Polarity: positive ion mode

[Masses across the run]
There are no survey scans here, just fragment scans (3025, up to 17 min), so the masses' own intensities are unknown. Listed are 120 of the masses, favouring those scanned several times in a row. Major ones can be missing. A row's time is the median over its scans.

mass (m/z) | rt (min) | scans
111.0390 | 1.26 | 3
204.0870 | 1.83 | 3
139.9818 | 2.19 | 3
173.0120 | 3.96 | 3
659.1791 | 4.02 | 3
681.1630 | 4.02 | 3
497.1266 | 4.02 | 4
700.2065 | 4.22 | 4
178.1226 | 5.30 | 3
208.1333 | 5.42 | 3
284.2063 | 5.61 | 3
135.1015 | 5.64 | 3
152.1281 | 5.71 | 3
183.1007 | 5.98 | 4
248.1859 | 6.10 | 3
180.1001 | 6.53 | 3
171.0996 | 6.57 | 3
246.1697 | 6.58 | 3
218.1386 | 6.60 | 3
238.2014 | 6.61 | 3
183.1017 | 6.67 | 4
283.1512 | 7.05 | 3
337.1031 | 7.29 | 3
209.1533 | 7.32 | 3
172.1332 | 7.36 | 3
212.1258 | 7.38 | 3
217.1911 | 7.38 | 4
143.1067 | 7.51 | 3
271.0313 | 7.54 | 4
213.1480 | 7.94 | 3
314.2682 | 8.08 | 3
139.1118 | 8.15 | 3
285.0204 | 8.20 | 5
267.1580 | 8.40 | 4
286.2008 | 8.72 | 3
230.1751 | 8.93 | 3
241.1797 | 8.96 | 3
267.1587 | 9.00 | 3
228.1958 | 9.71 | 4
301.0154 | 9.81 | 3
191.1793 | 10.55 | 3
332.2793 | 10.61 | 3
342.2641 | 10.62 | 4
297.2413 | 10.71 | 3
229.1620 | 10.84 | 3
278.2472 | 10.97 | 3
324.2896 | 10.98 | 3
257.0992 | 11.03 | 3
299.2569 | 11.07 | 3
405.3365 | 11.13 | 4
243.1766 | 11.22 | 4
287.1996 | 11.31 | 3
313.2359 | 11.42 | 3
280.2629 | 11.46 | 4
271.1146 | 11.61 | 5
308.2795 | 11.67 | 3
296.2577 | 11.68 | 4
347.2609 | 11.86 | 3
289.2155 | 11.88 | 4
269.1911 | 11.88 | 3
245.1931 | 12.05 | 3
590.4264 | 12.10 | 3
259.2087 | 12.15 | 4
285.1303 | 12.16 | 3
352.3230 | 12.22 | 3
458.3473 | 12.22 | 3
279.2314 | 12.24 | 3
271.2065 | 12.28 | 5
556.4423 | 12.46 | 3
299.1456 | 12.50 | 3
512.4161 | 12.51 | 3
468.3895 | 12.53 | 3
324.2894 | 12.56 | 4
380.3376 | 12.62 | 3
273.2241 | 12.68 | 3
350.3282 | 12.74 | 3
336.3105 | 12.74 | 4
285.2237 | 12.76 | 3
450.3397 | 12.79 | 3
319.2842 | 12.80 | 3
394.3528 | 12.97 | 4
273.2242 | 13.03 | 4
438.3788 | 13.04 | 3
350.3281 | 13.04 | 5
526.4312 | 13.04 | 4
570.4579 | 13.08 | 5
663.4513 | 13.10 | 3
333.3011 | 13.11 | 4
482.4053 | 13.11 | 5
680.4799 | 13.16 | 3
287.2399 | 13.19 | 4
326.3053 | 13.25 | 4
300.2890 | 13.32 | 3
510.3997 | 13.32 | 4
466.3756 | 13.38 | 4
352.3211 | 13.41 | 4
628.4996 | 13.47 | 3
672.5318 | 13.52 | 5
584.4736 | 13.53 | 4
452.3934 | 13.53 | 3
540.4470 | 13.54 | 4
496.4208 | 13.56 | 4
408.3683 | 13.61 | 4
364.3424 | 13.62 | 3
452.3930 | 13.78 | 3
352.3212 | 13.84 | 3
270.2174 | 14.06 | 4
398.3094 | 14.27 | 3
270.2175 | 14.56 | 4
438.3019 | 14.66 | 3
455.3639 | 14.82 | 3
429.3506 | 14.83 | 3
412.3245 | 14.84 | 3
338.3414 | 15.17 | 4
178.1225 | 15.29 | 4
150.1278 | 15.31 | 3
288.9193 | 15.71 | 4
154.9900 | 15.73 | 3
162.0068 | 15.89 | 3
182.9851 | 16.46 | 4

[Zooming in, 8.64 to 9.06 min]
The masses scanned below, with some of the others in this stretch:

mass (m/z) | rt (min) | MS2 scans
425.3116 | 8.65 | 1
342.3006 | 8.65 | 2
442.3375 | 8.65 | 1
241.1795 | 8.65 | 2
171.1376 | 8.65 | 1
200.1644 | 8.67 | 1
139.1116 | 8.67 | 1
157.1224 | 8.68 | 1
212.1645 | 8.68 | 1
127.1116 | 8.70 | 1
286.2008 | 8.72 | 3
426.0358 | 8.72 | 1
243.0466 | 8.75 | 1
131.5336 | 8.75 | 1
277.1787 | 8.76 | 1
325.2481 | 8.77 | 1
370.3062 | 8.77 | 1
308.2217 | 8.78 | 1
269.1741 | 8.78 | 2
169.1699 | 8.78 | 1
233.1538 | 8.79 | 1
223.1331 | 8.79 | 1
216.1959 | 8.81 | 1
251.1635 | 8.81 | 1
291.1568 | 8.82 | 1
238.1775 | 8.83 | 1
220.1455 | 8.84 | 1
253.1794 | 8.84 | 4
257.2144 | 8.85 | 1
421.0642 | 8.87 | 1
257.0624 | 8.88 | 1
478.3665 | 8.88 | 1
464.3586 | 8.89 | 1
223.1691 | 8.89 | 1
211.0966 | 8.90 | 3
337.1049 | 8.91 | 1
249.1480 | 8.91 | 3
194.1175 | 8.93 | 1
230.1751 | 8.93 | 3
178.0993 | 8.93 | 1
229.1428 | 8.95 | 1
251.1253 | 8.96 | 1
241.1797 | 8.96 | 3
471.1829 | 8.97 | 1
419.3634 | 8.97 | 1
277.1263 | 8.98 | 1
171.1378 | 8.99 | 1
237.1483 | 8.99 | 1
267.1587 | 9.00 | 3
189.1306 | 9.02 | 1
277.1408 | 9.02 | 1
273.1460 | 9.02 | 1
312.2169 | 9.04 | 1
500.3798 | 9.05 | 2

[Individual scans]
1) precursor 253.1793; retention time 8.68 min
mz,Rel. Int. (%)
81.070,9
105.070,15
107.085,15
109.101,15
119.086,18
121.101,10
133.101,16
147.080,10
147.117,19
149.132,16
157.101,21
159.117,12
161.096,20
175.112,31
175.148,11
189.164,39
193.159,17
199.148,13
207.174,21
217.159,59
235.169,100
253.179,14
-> Ion C15H25O3+, likely [M+H]+ of C15H24O3; structure open. Estimated probability 0.84.
Peaks:
- 253.179 precursor
- 235.169 C15H23O2+ (loss of H2O)
- 217.159 C15H21O+ (loss of 2 H2O)
- 207.174 C14H23O+ (loss of CH2O2)
- 199.148 C15H19+ (loss of 3 H2O)
- 193.159 C13H21O+ (loss of C2H4O2)
- 189.164 C14H21+ (loss of CH2O2 + H2O)
- 175.148 C13H19+ (loss of C2H6O3)
- 175.112 C12H15O+
- 159.117 C12H15+
- 157.101 C12H13+
- 149.132 C11H17+ (loss of C4H8O3)
- 147.117 C11H15+ (loss of C4H10O3)
- 133.101 C10H13+ (loss of C5H12O3)
- 121.101 C9H13+ (loss of C6H12O3)
- 119.086 C9H11+ (loss of C6H14O3)
- 109.101 C8H13+ (loss of C7H12O3)
- 107.085 C8H11+ (loss of C7H14O3)
- 105.070 C8H9+ (loss of C7H16O3)
- 81.070 C6H9+ (loss of C9H16O3)

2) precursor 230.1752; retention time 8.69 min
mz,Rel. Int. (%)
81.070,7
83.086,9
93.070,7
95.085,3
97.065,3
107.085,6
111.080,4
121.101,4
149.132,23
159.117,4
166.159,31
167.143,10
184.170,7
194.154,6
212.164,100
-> Ion C12H24NO3+, likely [M+H]+ of C12H23NO3; structure open. Estimated probability 0.98. Class: Fatty Acyls.
Peaks:
- 212.164 C12H22NO2+ (loss of H2O)
- 194.154 C12H20NO+ (loss of 2 H2O)
- 184.170 C11H22NO+ (loss of CH2O2)
- 167.143 C11H19O+ (loss of CH5NO2)
- 166.159 C11H20N+ (loss of CH2O2 + H2O)
- 149.132 C11H17+
- 121.101 C9H13+
- 107.085 C8H11+
- 93.070 C7H9+
- 83.086 C6H11+ (loss of C6H13NO3)
- 81.070 C6H9+ (loss of C6H15NO3)
Candidates for C12H23NO3 [M+H]+, with the chance of each:
- 12-amino-12-oxododecanoic acid, NC(=O)CCCCCCCCCCC(=O)O (in silico), p=0.21
- none of these, p=0.79

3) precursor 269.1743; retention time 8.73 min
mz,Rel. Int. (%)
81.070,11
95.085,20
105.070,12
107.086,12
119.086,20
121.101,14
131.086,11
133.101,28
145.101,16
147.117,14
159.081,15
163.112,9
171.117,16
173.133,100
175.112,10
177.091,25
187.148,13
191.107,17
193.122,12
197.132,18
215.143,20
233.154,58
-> Ion C15H25O4+, likely [M+H]+ of C15H24O4; structure open. Estimated probability 0.96.
Peaks:
- 233.154 C15H21O2+ (loss of 2 H2O)
- 215.143 C15H19O+ (loss of 3 H2O)
- 197.132 C15H17+
- 193.122 C12H17O2+ (loss of C3H8O2)
- 191.107 C12H15O2+
- 187.148 C14H19+
- 175.112 C12H15O+
- 173.133 C13H17+
- 171.117 C13H15+
- 163.112 C11H15O+ (loss of C4H10O3)
- 147.117 C11H15+ (loss of C4H10O4)
- 145.101 C11H13+
- 133.101 C10H13+ (loss of C5H12O4)
- 131.086 C10H11+
- 121.101 C9H13+ (loss of C6H12O4)
- 119.086 C9H11+ (loss of C6H14O4)
- 107.086 C8H11+ (loss of C7H14O4)
- 105.070 C8H9+ (loss of C7H16O4)
- 95.085 C7H11+ (loss of C8H14O4)
- 81.070 C6H9+ (loss of C9H16O4)

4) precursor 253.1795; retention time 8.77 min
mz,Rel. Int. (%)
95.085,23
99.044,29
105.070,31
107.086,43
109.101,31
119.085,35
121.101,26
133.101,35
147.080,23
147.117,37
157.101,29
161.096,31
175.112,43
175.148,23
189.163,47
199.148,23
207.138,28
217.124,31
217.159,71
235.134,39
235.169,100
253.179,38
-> Ion C15H25O3+, likely [M+H]+ of C15H24O3; structure open. Estimated probability 0.84.
Peaks:
- 253.179 precursor
- 235.169 C15H23O2+ (loss of H2O)
- 217.159 C15H21O+ (loss of 2 H2O)
- 207.138 C13H19O2+ (loss of C2H6O)
- 199.148 C15H19+ (loss of 3 H2O)
- 189.163 C14H21+ (loss of CH2O2 + H2O)
- 175.148 C13H19+ (loss of C2H6O3)
- 175.112 C12H15O+
- 157.101 C12H13+
- 147.117 C11H15+ (loss of C4H10O3)
- 133.101 C10H13+ (loss of C5H12O3)
- 121.101 C9H13+ (loss of C6H12O3)
- 119.085 C9H11+ (loss of C6H14O3)
- 109.101 C8H13+ (loss of C7H12O3)
- 107.086 C8H11+ (loss of C7H14O3)
- 105.070 C8H9+ (loss of C7H16O3)
- 99.044 C5H7O2+ (loss of C10H18O)
- 95.085 C7H11+ (loss of C8H14O3)

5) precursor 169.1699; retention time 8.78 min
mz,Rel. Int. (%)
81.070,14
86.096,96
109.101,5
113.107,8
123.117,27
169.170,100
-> Ion C10H21N2+, likely [M+H]+ of C10H20N2; structure open. Estimated probability 0.82.
Peaks:
- 169.170 precursor
- 123.117 C9H15+ (loss of CH6N2)
- 113.107 C6H13N2+ (loss of C4H8)
- 109.101 C8H13+ (loss of C2H8N2)
- 86.096 C5H12N+ (loss of C5H9N)
- 81.070 C6H9+ (loss of C4H12N2)

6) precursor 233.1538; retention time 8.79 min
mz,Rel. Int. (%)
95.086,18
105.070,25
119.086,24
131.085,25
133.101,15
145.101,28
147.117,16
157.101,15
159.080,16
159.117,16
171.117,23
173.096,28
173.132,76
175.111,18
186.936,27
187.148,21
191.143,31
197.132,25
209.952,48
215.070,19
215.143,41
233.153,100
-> Comes out with scan 3, and together they fit one molecule, C15H24O4, as [M+H]+ there and [M+H-2H2O]+ here. That would make the ion C15H21O2+.
Peaks:
- 233.153 precursor
- 215.143 C15H19O+ (loss of H2O)
- 197.132 C15H17+ (loss of 2 H2O)
- 191.143 C13H19O+ (loss of C2H2O)
- 187.148 C14H19+ (loss of CH2O2)
- 175.111 C12H15O+ (loss of C3H6O)
- 173.132 C13H17+ (loss of C2H4O2)
- 173.096 C12H13O+ (loss of C3H8O)
- 171.117 C13H15+ (loss of C2H6O2)
- 159.117 C12H15+ (loss of C3H6O2)
- 159.080 C11H11O+ (loss of C4H10O)
- 157.101 C12H13+ (loss of C3H8O2)
- 147.117 C11H15+ (loss of C4H6O2)
- 145.101 C11H13+ (loss of C4H8O2)
- 133.101 C10H13+ (loss of C5H8O2)
- 131.085 C10H11+ (loss of C5H10O2)
- 119.086 C9H11+ (loss of C6H10O2)
- 105.070 C8H9+ (loss of C7H12O2)
- 95.086 C7H11+ (loss of C8H10O2)

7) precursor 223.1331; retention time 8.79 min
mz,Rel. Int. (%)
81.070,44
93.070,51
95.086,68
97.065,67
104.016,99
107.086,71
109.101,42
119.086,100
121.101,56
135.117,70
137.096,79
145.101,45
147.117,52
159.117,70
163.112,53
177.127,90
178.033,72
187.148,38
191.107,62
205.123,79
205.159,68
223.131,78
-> Precursor loses H2O to 205.123, CH4O to 191.107, CH2O2 to 177.127, CH2O2 + H2O to 159.117. Small ions: 159.117 C12H15+, 147.117 C11H15+, 145.101 C11H13+, 135.117 C10H15+, 121.101 C9H13+, 119.086 C9H11+, 109.101 C8H13+, 107.086 C8H11+, 95.086 C7H11+, 93.070 C7H9+, 81.070 C6H9+. No formula scored well. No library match.

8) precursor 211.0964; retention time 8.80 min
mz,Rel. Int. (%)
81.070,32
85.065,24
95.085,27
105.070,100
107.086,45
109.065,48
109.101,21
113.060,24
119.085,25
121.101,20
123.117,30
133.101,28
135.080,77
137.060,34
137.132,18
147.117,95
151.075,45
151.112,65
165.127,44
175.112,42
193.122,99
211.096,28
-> Ion C11H15O4+, likely [M+H]+ of C11H14O4; structure open. Estimated probability 0.91.
Peaks:
- 211.096 precursor
- 151.075 C9H11O2+ (loss of C2H4O2)
- 137.060 C8H9O2+ (loss of C3H6O2)
- 135.080 C9H11O+ (loss of C2H4O3)
- 133.101 C10H13+ (loss of CH2O4)
- 123.117 C9H15+ (loss of C2O4)
- 121.101 C9H13+ (loss of C2H2O4)
- 119.085 C9H11+ (loss of C2H4O4)
- 113.060 C6H9O2+ (loss of C5H6O2)
- 109.101 C8H13+ (loss of C3H2O4)
- 109.065 C7H9O+ (loss of C4H6O3)
- 107.086 C8H11+ (loss of C3H4O4)
- 105.070 C8H9+ (loss of C3H6O4)
- 95.085 C7H11+ (loss of C4H4O4)
- 85.065 C5H9O+ (loss of C6H6O3)
- 81.070 C6H9+ (loss of C5H6O4)
Candidates for C11H14O4 [M+H]+, with the chance of each:
- COc1ccc(CCC(=O)O)cc1OC, p=0.14
- none of these, p=0.86

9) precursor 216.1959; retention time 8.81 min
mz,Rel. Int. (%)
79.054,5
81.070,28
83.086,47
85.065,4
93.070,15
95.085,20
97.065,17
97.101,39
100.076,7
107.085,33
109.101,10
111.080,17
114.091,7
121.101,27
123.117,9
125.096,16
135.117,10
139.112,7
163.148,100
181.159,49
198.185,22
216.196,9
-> Ion formula C12H26NO2+; adduct and structure open. Estimated probability 1.00.
Peaks:
- 216.196 precursor
- 198.185 C12H24NO+ (loss of H2O)
- 181.159 C12H21O+ (loss of H2O + NH3)
- 163.148 C12H19+ (loss of 2 H2O + NH3)
- 139.112 C9H15O+
- 135.117 C10H15+
- 123.117 C9H15+
- 121.101 C9H13+
- 114.091 C6H12NO+ (loss of C6H14O)
- 111.080 C7H11O+
- 109.101 C8H13+
- 107.085 C8H11+
- 100.076 C5H10NO+ (loss of C7H16O)
- 97.101 C7H13+ (loss of C5H13NO2)
- 97.065 C6H9O+
- 95.085 C7H11+
- 93.070 C7H9+
- 85.065 C5H9O+ (loss of C7H17NO)
- 83.086 C6H11+ (loss of C6H15NO2)
- 81.070 C6H9+
- 79.054 C6H7+

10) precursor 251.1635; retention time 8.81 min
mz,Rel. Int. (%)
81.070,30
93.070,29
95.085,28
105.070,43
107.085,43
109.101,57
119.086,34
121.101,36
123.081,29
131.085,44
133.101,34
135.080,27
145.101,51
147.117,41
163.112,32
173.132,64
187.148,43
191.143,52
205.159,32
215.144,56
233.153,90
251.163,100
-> Ion formula C15H23O3+; adduct and structure open. Estimated probability 1.00.
Peaks:
- 251.163 precursor
- 233.153 C15H21O2+ (loss of H2O)
- 215.144 C15H19O+ (loss of 2 H2O)
- 205.159 C14H21O+ (loss of CH2O2)
- 191.143 C13H19O+ (loss of C2H4O2)
- 187.148 C14H19+ (loss of CH2O2 + H2O)
- 173.132 C13H17+ (loss of C2H6O3)
- 163.112 C11H15O+ (loss of C4H8O2)
- 147.117 C11H15+ (loss of C4H8O3)
- 145.101 C11H13+ (loss of C4H10O3)
- 135.080 C9H11O+ (loss of C6H12O2)
- 133.101 C10H13+ (loss of C5H10O3)
- 131.085 C10H11+ (loss of C5H12O3)
- 123.081 C8H11O+ (loss of C7H12O2)
- 121.101 C9H13+ (loss of C6H10O3)
- 119.086 C9H11+ (loss of C6H12O3)
- 109.101 C8H13+ (loss of C7H10O3)
- 107.085 C8H11+ (loss of C7H12O3)
- 105.070 C8H9+ (loss of C7H14O3)
- 95.085 C7H11+ (loss of C8H12O3)
- 93.070 C7H9+ (loss of C8H14O3)
- 81.070 C6H9+ (loss of C9H14O3)

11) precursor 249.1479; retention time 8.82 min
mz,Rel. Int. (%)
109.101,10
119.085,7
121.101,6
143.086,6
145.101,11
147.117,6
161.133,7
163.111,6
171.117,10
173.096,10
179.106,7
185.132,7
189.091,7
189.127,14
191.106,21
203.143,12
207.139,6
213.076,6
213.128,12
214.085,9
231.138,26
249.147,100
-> Ion C15H21O3+, likely [M+H]+ of C15H20O3; structure open. Estimated probability 0.91.
Peaks:
- 249.147 precursor
- 231.138 C15H19O2+ (loss of H2O)
- 213.128 C15H17O+ (loss of 2 H2O)
- 207.139 C13H19O2+ (loss of C2H2O)
- 203.143 C14H19O+ (loss of CH2O2)
- 191.106 C12H15O2+ (loss of C3H6O)
- 189.127 C13H17O+ (loss of C2H4O2)
- 189.091 C12H13O2+ (loss of C3H8O)
- 185.132 C14H17+ (loss of CH2O2 + H2O)
- 179.106 C11H15O2+ (loss of C4H6O)
- 173.096 C12H13O+ (loss of C3H8O2)
- 171.117 C13H15+ (loss of C2H6O3)
- 163.111 C11H15O+ (loss of C4H6O2)
- 161.133 C12H17+ (loss of C3H4O3)
- 147.117 C11H15+ (loss of C4H6O3)
- 145.101 C11H13+ (loss of C4H8O3)
- 143.086 C11H11+ (loss of C4H10O3)
- 121.101 C9H13+ (loss of C6H8O3)
- 119.085 C9H11+ (loss of C6H10O3)
- 109.101 C8H13+ (loss of C7H8O3)
Candidates for C15H20O3 [M+H]+, with the chance of each:
- C=C1C(=O)OC2CC3(C)C(CCC(C)=O)C3CC12, p=0.05
- parthenolide, C=C1C(=O)OC2C1CCC(C)=CCCC1(C)OC21, p=0.04
- C=C1C(=O)OC2CC(C)C(CCC(C)=O)=CCC12, p=0.03
- none of these, p=0.88

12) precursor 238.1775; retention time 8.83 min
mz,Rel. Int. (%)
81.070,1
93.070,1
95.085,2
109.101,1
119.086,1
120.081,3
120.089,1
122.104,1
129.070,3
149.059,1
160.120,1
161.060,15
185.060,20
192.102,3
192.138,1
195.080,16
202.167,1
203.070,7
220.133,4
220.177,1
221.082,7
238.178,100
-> Ion formula C12H25NNaO2+; adduct and structure open. This ion alone may not settle the call.

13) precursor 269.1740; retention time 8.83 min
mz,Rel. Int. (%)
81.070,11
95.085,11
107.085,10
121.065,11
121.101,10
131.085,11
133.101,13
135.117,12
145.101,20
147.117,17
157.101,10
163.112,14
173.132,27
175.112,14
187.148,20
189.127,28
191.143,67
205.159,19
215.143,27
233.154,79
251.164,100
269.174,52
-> Ion formula C15H25O4+; adduct and structure open. Estimated probability 1.00.
Peaks:
- 269.174 precursor
- 251.164 C15H23O3+ (loss of H2O)
- 233.154 C15H21O2+ (loss of 2 H2O)
- 215.143 C15H19O+ (loss of 3 H2O)
- 205.159 C14H21O+ (loss of CH2O2 + H2O)
- 191.143 C13H19O+ (loss of C2H6O3)
- 189.127 C13H17O+
- 187.148 C14H19+
- 175.112 C12H15O+
- 173.132 C13H17+
- 163.112 C11H15O+ (loss of C4H10O3)
- 157.101 C12H13+
- 147.117 C11H15+ (loss of C4H10O4)
- 145.101 C11H13+
- 135.117 C10H15+ (loss of C5H10O4)
- 133.101 C10H13+ (loss of C5H12O4)
- 131.085 C10H11+
- 121.101 C9H13+ (loss of C6H12O4)
- 121.065 C8H9O+ (loss of C7H16O3)
- 107.085 C8H11+ (loss of C7H14O4)
- 95.085 C7H11+ (loss of C8H14O4)
- 81.070 C6H9+ (loss of C9H16O4)

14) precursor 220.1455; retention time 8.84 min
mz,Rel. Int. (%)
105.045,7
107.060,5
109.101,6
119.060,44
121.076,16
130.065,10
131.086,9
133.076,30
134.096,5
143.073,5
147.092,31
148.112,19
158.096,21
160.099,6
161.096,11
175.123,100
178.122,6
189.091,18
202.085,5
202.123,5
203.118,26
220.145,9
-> Precursor loses NH3 to 203.118, CH3NO to 175.123. Candidate ion formulas, none certain: C12H18N3O+, score 0.65. If right, neutral C12H17N3O, [M+H]+. If C12H18N3O+: fragments: 203.118 C12H15N2O+, 178.122 C11H16NO+, 175.123 C11H15N2+, 161.096 C11H13O+, 158.096 C11H12N+, 148.112 C10H14N+, 147.092 C9H11N2+, 134.096 C9H12N+, 133.076 C8H9N2+, 131.086 C10H11+, 130.065 C9H8N+, 121.076 C7H9N2+, 119.060 C7H7N2+, 109.101 C8H13+, 107.060 C6H7N2+, 105.045 C6H5N2+. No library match.

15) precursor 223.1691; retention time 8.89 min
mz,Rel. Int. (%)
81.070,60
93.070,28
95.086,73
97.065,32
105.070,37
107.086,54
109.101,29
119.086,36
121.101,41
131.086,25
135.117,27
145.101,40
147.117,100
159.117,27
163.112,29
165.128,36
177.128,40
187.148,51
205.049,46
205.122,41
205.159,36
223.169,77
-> Ion formula C14H23O2+; adduct and structure open. Estimated probability 1.00.
Peaks:
- 223.169 precursor
- 205.159 C14H21O+ (loss of H2O)
- 187.148 C14H19+ (loss of 2 H2O)
- 177.128 C12H17O+ (loss of C2H6O)
- 165.128 C11H17O+ (loss of C3H6O)
- 163.112 C11H15O+ (loss of C3H8O)
- 159.117 C12H15+
- 147.117 C11H15+ (loss of C3H8O2)
- 145.101 C11H13+
- 135.117 C10H15+ (loss of C4H8O2)
- 121.101 C9H13+ (loss of C5H10O2)
- 119.086 C9H11+ (loss of C5H12O2)
- 109.101 C8H13+ (loss of C6H10O2)
- 107.086 C8H11+ (loss of C6H12O2)
- 105.070 C8H9+ (loss of C6H14O2)
- 97.065 C6H9O+ (loss of C8H14O)
- 95.086 C7H11+ (loss of C7H12O2)
- 93.070 C7H9+ (loss of C7H14O2)
- 81.070 C6H9+ (loss of C8H14O2)

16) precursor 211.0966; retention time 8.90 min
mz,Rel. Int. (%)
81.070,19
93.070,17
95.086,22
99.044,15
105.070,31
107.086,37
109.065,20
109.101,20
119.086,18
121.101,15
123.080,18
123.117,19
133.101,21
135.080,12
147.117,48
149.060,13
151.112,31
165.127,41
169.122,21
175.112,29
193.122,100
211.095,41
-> Ion formula C11H15O4+; adduct and structure open. Estimated probability 0.99.
Peaks:
- 211.095 precursor
- 149.060 C9H9O2+ (loss of C2H6O2)
- 135.080 C9H11O+ (loss of C2H4O3)
- 133.101 C10H13+ (loss of CH2O4)
- 123.117 C9H15+ (loss of C2O4)
- 123.080 C8H11O+ (loss of C3H4O3)
- 121.101 C9H13+ (loss of C2H2O4)
- 119.086 C9H11+ (loss of C2H4O4)
- 109.101 C8H13+ (loss of C3H2O4)
- 109.065 C7H9O+ (loss of C4H6O3)
- 107.086 C8H11+ (loss of C3H4O4)
- 105.070 C8H9+ (loss of C3H6O4)
- 99.044 C5H7O2+ (loss of C6H8O2)
- 95.086 C7H11+ (loss of C4H4O4)
- 93.070 C7H9+ (loss of C4H6O4)
- 81.070 C6H9+ (loss of C5H6O4)

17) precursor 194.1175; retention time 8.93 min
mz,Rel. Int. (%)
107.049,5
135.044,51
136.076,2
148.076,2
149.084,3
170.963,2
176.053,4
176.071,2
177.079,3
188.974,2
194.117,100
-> Ion formula C11H16NO2+; adduct and structure open. Estimated probability 1.00.
Peaks:
- 194.117 precursor
- 136.076 C8H10NO+ (loss of C3H6O)
- 135.044 C8H7O2+ (loss of C3H9N)
- 107.049 C7H7O+ (loss of C4H9NO)

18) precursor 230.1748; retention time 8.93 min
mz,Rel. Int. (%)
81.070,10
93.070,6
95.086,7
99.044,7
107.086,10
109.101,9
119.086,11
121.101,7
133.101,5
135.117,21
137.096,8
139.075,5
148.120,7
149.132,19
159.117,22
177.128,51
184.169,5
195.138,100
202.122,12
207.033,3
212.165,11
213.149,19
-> Ion C12H24NO3+, likely [M+NH4]+ of C12H20O3; structure open. Estimated probability 0.93. Class: Lactones.
Peaks:
- 213.149 C12H21O3+ (loss of NH3)
- 212.165 C12H22NO2+ (loss of H2O)
- 195.138 C12H19O2+ (loss of H2O + NH3)
- 184.169 C11H22NO+ (loss of CH2O2)
- 177.128 C12H17O+ (loss of 2 H2O + NH3)
- 159.117 C12H15+
- 149.132 C11H17+
- 137.096 C9H13O+
- 135.117 C10H15+
- 133.101 C10H13+
- 121.101 C9H13+
- 119.086 C9H11+
- 109.101 C8H13+ (loss of C4H11NO3)
- 107.086 C8H11+
- 99.044 C5H7O2+ (loss of C7H17NO)
- 95.086 C7H11+ (loss of C5H13NO3)
- 93.070 C7H9+
- 81.070 C6H9+ (loss of C6H15NO3)

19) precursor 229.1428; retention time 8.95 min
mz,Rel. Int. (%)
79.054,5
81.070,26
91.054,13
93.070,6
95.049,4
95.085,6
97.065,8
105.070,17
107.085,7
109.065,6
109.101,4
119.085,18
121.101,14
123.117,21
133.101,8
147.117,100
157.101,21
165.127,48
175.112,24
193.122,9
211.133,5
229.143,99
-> Tentative: FA 12:2;O2 (C12H20O4, [M+H]+). Only the carbons, unsaturation and extra oxygens of the chain are known. (fatty acid).
Peaks:
- 229.143 precursor
- 193.122 C12H17O2+ (loss of 2 H2O)
- 175.112 C12H15O+ (loss of 3 H2O)
- 165.127 C11H17O+ (loss of CH2O2 + H2O)
- 157.101 C12H13+
- 147.117 C11H15+
- 133.101 C10H13+
- 123.117 C9H15+ (loss of C3H6O4)
- 121.101 C9H13+ (loss of C3H8O4)
- 119.085 C9H11+
- 109.101 C8H13+ (loss of C4H8O4)
- 109.065 C7H9O+ (loss of C5H12O3)
- 107.085 C8H11+ (loss of C4H10O4)
- 105.070 C8H9+
- 97.065 C6H9O+ (loss of C6H12O3)
- 95.085 C7H11+ (loss of C5H10O4)
- 95.049 C6H7O+ (loss of C6H14O3)
- 93.070 C7H9+ (loss of C5H12O4)
- 91.054 C7H7+
- 81.070 C6H9+ (loss of C6H12O4)
- 79.054 C6H7+ (loss of C6H14O4)

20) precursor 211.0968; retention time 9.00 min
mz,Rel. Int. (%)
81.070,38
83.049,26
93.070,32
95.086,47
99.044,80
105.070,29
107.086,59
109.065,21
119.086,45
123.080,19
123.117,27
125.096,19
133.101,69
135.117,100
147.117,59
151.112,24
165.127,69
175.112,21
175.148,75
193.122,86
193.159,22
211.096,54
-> Tentative composition C11H15O4+. Estimated probability 0.90.
Peaks:
- 211.096 precursor
- 133.101 C10H13+ (loss of CH2O4)
- 125.096 C8H13O+ (loss of C3H2O3)
- 123.117 C9H15+ (loss of C2O4)
- 123.080 C8H11O+ (loss of C3H4O3)
- 119.086 C9H11+ (loss of C2H4O4)
- 109.065 C7H9O+ (loss of C4H6O3)
- 107.086 C8H11+ (loss of C3H4O4)
- 105.070 C8H9+ (loss of C3H6O4)
- 99.044 C5H7O2+ (loss of C6H8O2)
- 95.086 C7H11+ (loss of C4H4O4)
- 93.070 C7H9+ (loss of C4H6O4)
- 83.049 C5H7O+ (loss of C6H8O3)
- 81.070 C6H9+ (loss of C5H6O4)

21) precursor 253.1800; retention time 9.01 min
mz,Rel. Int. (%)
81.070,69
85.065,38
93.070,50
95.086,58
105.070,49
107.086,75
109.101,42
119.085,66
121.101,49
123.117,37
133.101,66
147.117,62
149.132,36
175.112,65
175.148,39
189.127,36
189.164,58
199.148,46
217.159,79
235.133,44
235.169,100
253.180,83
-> Ion formula C15H25O3+; adduct and structure open. Estimated probability 1.00.
Peaks:
- 253.180 precursor
- 235.169 C15H23O2+ (loss of H2O)
- 217.159 C15H21O+ (loss of 2 H2O)
- 199.148 C15H19+ (loss of 3 H2O)
- 189.164 C14H21+ (loss of CH2O2 + H2O)
- 189.127 C13H17O+
- 175.148 C13H19+ (loss of C2H6O3)
- 175.112 C12H15O+
- 149.132 C11H17+ (loss of C4H8O3)
- 147.117 C11H15+ (loss of C4H10O3)
- 133.101 C10H13+ (loss of C5H12O3)
- 123.117 C9H15+ (loss of C6H10O3)
- 121.101 C9H13+ (loss of C6H12O3)
- 119.085 C9H11+ (loss of C6H14O3)
- 109.101 C8H13+ (loss of C7H12O3)
- 107.086 C8H11+ (loss of C7H14O3)
- 105.070 C8H9+ (loss of C7H16O3)
- 95.086 C7H11+ (loss of C8H14O3)
- 93.070 C7H9+ (loss of C8H16O3)
- 85.065 C5H9O+ (loss of C10H16O2)
- 81.070 C6H9+ (loss of C9H16O3)

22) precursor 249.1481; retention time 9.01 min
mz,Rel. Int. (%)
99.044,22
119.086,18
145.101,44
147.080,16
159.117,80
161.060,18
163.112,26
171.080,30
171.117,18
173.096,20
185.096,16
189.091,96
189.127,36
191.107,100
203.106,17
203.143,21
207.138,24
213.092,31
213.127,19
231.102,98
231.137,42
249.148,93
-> Ion formula C15H21O3+; adduct and structure open. Estimated probability 1.00.
Peaks:
- 249.148 precursor
- 231.137 C15H19O2+ (loss of H2O)
- 213.127 C15H17O+ (loss of 2 H2O)
- 207.138 C13H19O2+ (loss of C2H2O)
- 203.143 C14H19O+ (loss of CH2O2)
- 203.106 C13H15O2+ (loss of C2H6O)
- 191.107 C12H15O2+ (loss of C3H6O)
- 189.127 C13H17O+ (loss of C2H4O2)
- 189.091 C12H13O2+ (loss of C3H8O)
- 185.096 C13H13O+
- 173.096 C12H13O+ (loss of C3H8O2)
- 171.117 C13H15+ (loss of C2H6O3)
- 171.080 C12H11O+
- 163.112 C11H15O+ (loss of C4H6O2)
- 161.060 C10H9O2+ (loss of C5H12O)
- 159.117 C12H15+ (loss of C3H6O3)
- 147.080 C10H11O+ (loss of C5H10O2)
- 145.101 C11H13+ (loss of C4H8O3)
- 119.086 C9H11+ (loss of C6H10O3)
- 99.044 C5H7O2+ (loss of C10H14O)

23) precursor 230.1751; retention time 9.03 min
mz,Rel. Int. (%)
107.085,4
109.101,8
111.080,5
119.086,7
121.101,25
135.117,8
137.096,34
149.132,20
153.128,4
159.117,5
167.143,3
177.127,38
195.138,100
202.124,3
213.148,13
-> Ion C12H24NO3+, likely [M+NH4]+ of C12H20O3; structure open. Estimated probability 0.97. Class: Lactones.
Peaks:
- 213.148 C12H21O3+ (loss of NH3)
- 195.138 C12H19O2+ (loss of H2O + NH3)
- 177.127 C12H17O+ (loss of 2 H2O + NH3)
- 159.117 C12H15+
- 153.128 C10H17O+ (loss of C2H7NO2)
- 149.132 C11H17+
- 137.096 C9H13O+
- 135.117 C10H15+
- 121.101 C9H13+
- 119.086 C9H11+
- 111.080 C7H11O+ (loss of C5H13NO2)
- 109.101 C8H13+ (loss of C4H11NO3)
- 107.085 C8H11+

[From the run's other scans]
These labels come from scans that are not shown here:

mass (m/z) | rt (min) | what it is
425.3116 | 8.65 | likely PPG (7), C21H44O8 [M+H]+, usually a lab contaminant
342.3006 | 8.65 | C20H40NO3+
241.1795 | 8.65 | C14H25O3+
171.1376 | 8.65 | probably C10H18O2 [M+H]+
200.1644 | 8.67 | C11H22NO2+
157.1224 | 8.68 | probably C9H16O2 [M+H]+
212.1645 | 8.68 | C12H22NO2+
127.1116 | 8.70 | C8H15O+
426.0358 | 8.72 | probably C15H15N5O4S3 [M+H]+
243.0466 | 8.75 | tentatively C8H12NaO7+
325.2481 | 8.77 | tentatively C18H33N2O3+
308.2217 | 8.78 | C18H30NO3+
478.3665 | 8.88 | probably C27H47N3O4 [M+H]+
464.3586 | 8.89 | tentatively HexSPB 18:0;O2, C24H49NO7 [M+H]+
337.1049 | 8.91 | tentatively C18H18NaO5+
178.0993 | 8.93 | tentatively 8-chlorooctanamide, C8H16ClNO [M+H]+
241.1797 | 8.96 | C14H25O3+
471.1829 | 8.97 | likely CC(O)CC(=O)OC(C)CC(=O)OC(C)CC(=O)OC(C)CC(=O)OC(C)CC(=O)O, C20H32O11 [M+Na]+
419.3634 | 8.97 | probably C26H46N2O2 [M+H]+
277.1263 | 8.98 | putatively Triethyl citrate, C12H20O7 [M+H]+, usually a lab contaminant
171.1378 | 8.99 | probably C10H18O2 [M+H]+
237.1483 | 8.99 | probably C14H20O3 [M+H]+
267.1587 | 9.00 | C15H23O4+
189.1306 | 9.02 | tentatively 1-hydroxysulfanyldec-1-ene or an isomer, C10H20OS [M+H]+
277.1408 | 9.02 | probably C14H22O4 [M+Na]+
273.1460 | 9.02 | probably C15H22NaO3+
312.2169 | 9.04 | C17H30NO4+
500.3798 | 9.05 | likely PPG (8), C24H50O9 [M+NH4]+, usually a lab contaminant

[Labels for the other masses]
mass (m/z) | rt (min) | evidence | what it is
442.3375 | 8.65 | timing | probably [M+NH4]+ of the molecule that gives 425.3116 (likely PPG (7)), usually a lab contaminant
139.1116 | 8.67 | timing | probably [M+H-H2O]+ of the molecule that gives 157.1224 (C9H16O2)
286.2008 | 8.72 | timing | probably [M+NH4]+ of the molecule that gives 269.1741 (C15H24O4)
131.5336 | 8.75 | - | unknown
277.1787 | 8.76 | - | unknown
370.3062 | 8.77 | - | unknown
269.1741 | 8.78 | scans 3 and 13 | probably C15H24O4 [M+H]+
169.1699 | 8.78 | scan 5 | probably C10H20N2 [M+H]+
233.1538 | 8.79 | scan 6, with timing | probably [M+H-2H2O]+ of the molecule that gives 269.1741 (C15H24O4)
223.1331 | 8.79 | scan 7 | unknown
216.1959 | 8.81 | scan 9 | C12H26NO2+
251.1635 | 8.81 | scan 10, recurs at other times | C15H23O3+ (perhaps background, or a peak's tail)
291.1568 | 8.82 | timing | probably [M+Na]+ of the molecule that gives 269.1741 (C15H24O4)
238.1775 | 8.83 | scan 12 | probably C12H25NNaO2+
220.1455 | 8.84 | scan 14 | unknown
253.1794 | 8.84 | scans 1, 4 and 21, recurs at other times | probably C15H24O3 [M+H]+ (perhaps background, or a peak's tail)
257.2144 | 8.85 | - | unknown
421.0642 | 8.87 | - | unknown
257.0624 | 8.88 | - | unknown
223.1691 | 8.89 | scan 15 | C14H23O2+
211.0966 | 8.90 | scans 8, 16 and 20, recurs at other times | probably C11H14O4 [M+H]+ (perhaps background, or a peak's tail)
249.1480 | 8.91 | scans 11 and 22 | probably C15H20O3 [M+H]+
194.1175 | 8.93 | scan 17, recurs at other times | C11H16NO2+ (perhaps background, or a peak's tail)
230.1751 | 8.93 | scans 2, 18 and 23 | probably C12H23NO3 [M+H]+
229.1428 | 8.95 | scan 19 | tentatively FA 12:2;O2 or an isomer, C12H20O4 [M+H]+
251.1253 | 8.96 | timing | probably [M+Na]+ of the molecule that gives 229.1428 (tentatively FA 12:2;O2 or an isomer)

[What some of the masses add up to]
- At 8.65 min, 2 masses probably come from one molecule, likely PPG (7) (C21H44O8), usually a lab contaminant: 425.3116 [M+H]+ and 442.3375 [M+NH4]+.
- At 8.68 min, 2 masses probably come from one molecule, C9H16O2: 157.1224 [M+H]+ and 139.1116 [M+H-H2O]+.
- At 8.78 min, 4 masses probably come from one molecule, C15H24O4: 269.1741 [M+H]+, 291.1568 [M+Na]+, 286.2008 [M+NH4]+ and 233.1538 [M+H-2H2O]+.
- At 8.95 min, 2 masses probably come from one molecule, tentatively FA 12:2;O2 or an isomer (C12H20O4): 229.1428 [M+H]+ and 251.1253 [M+Na]+.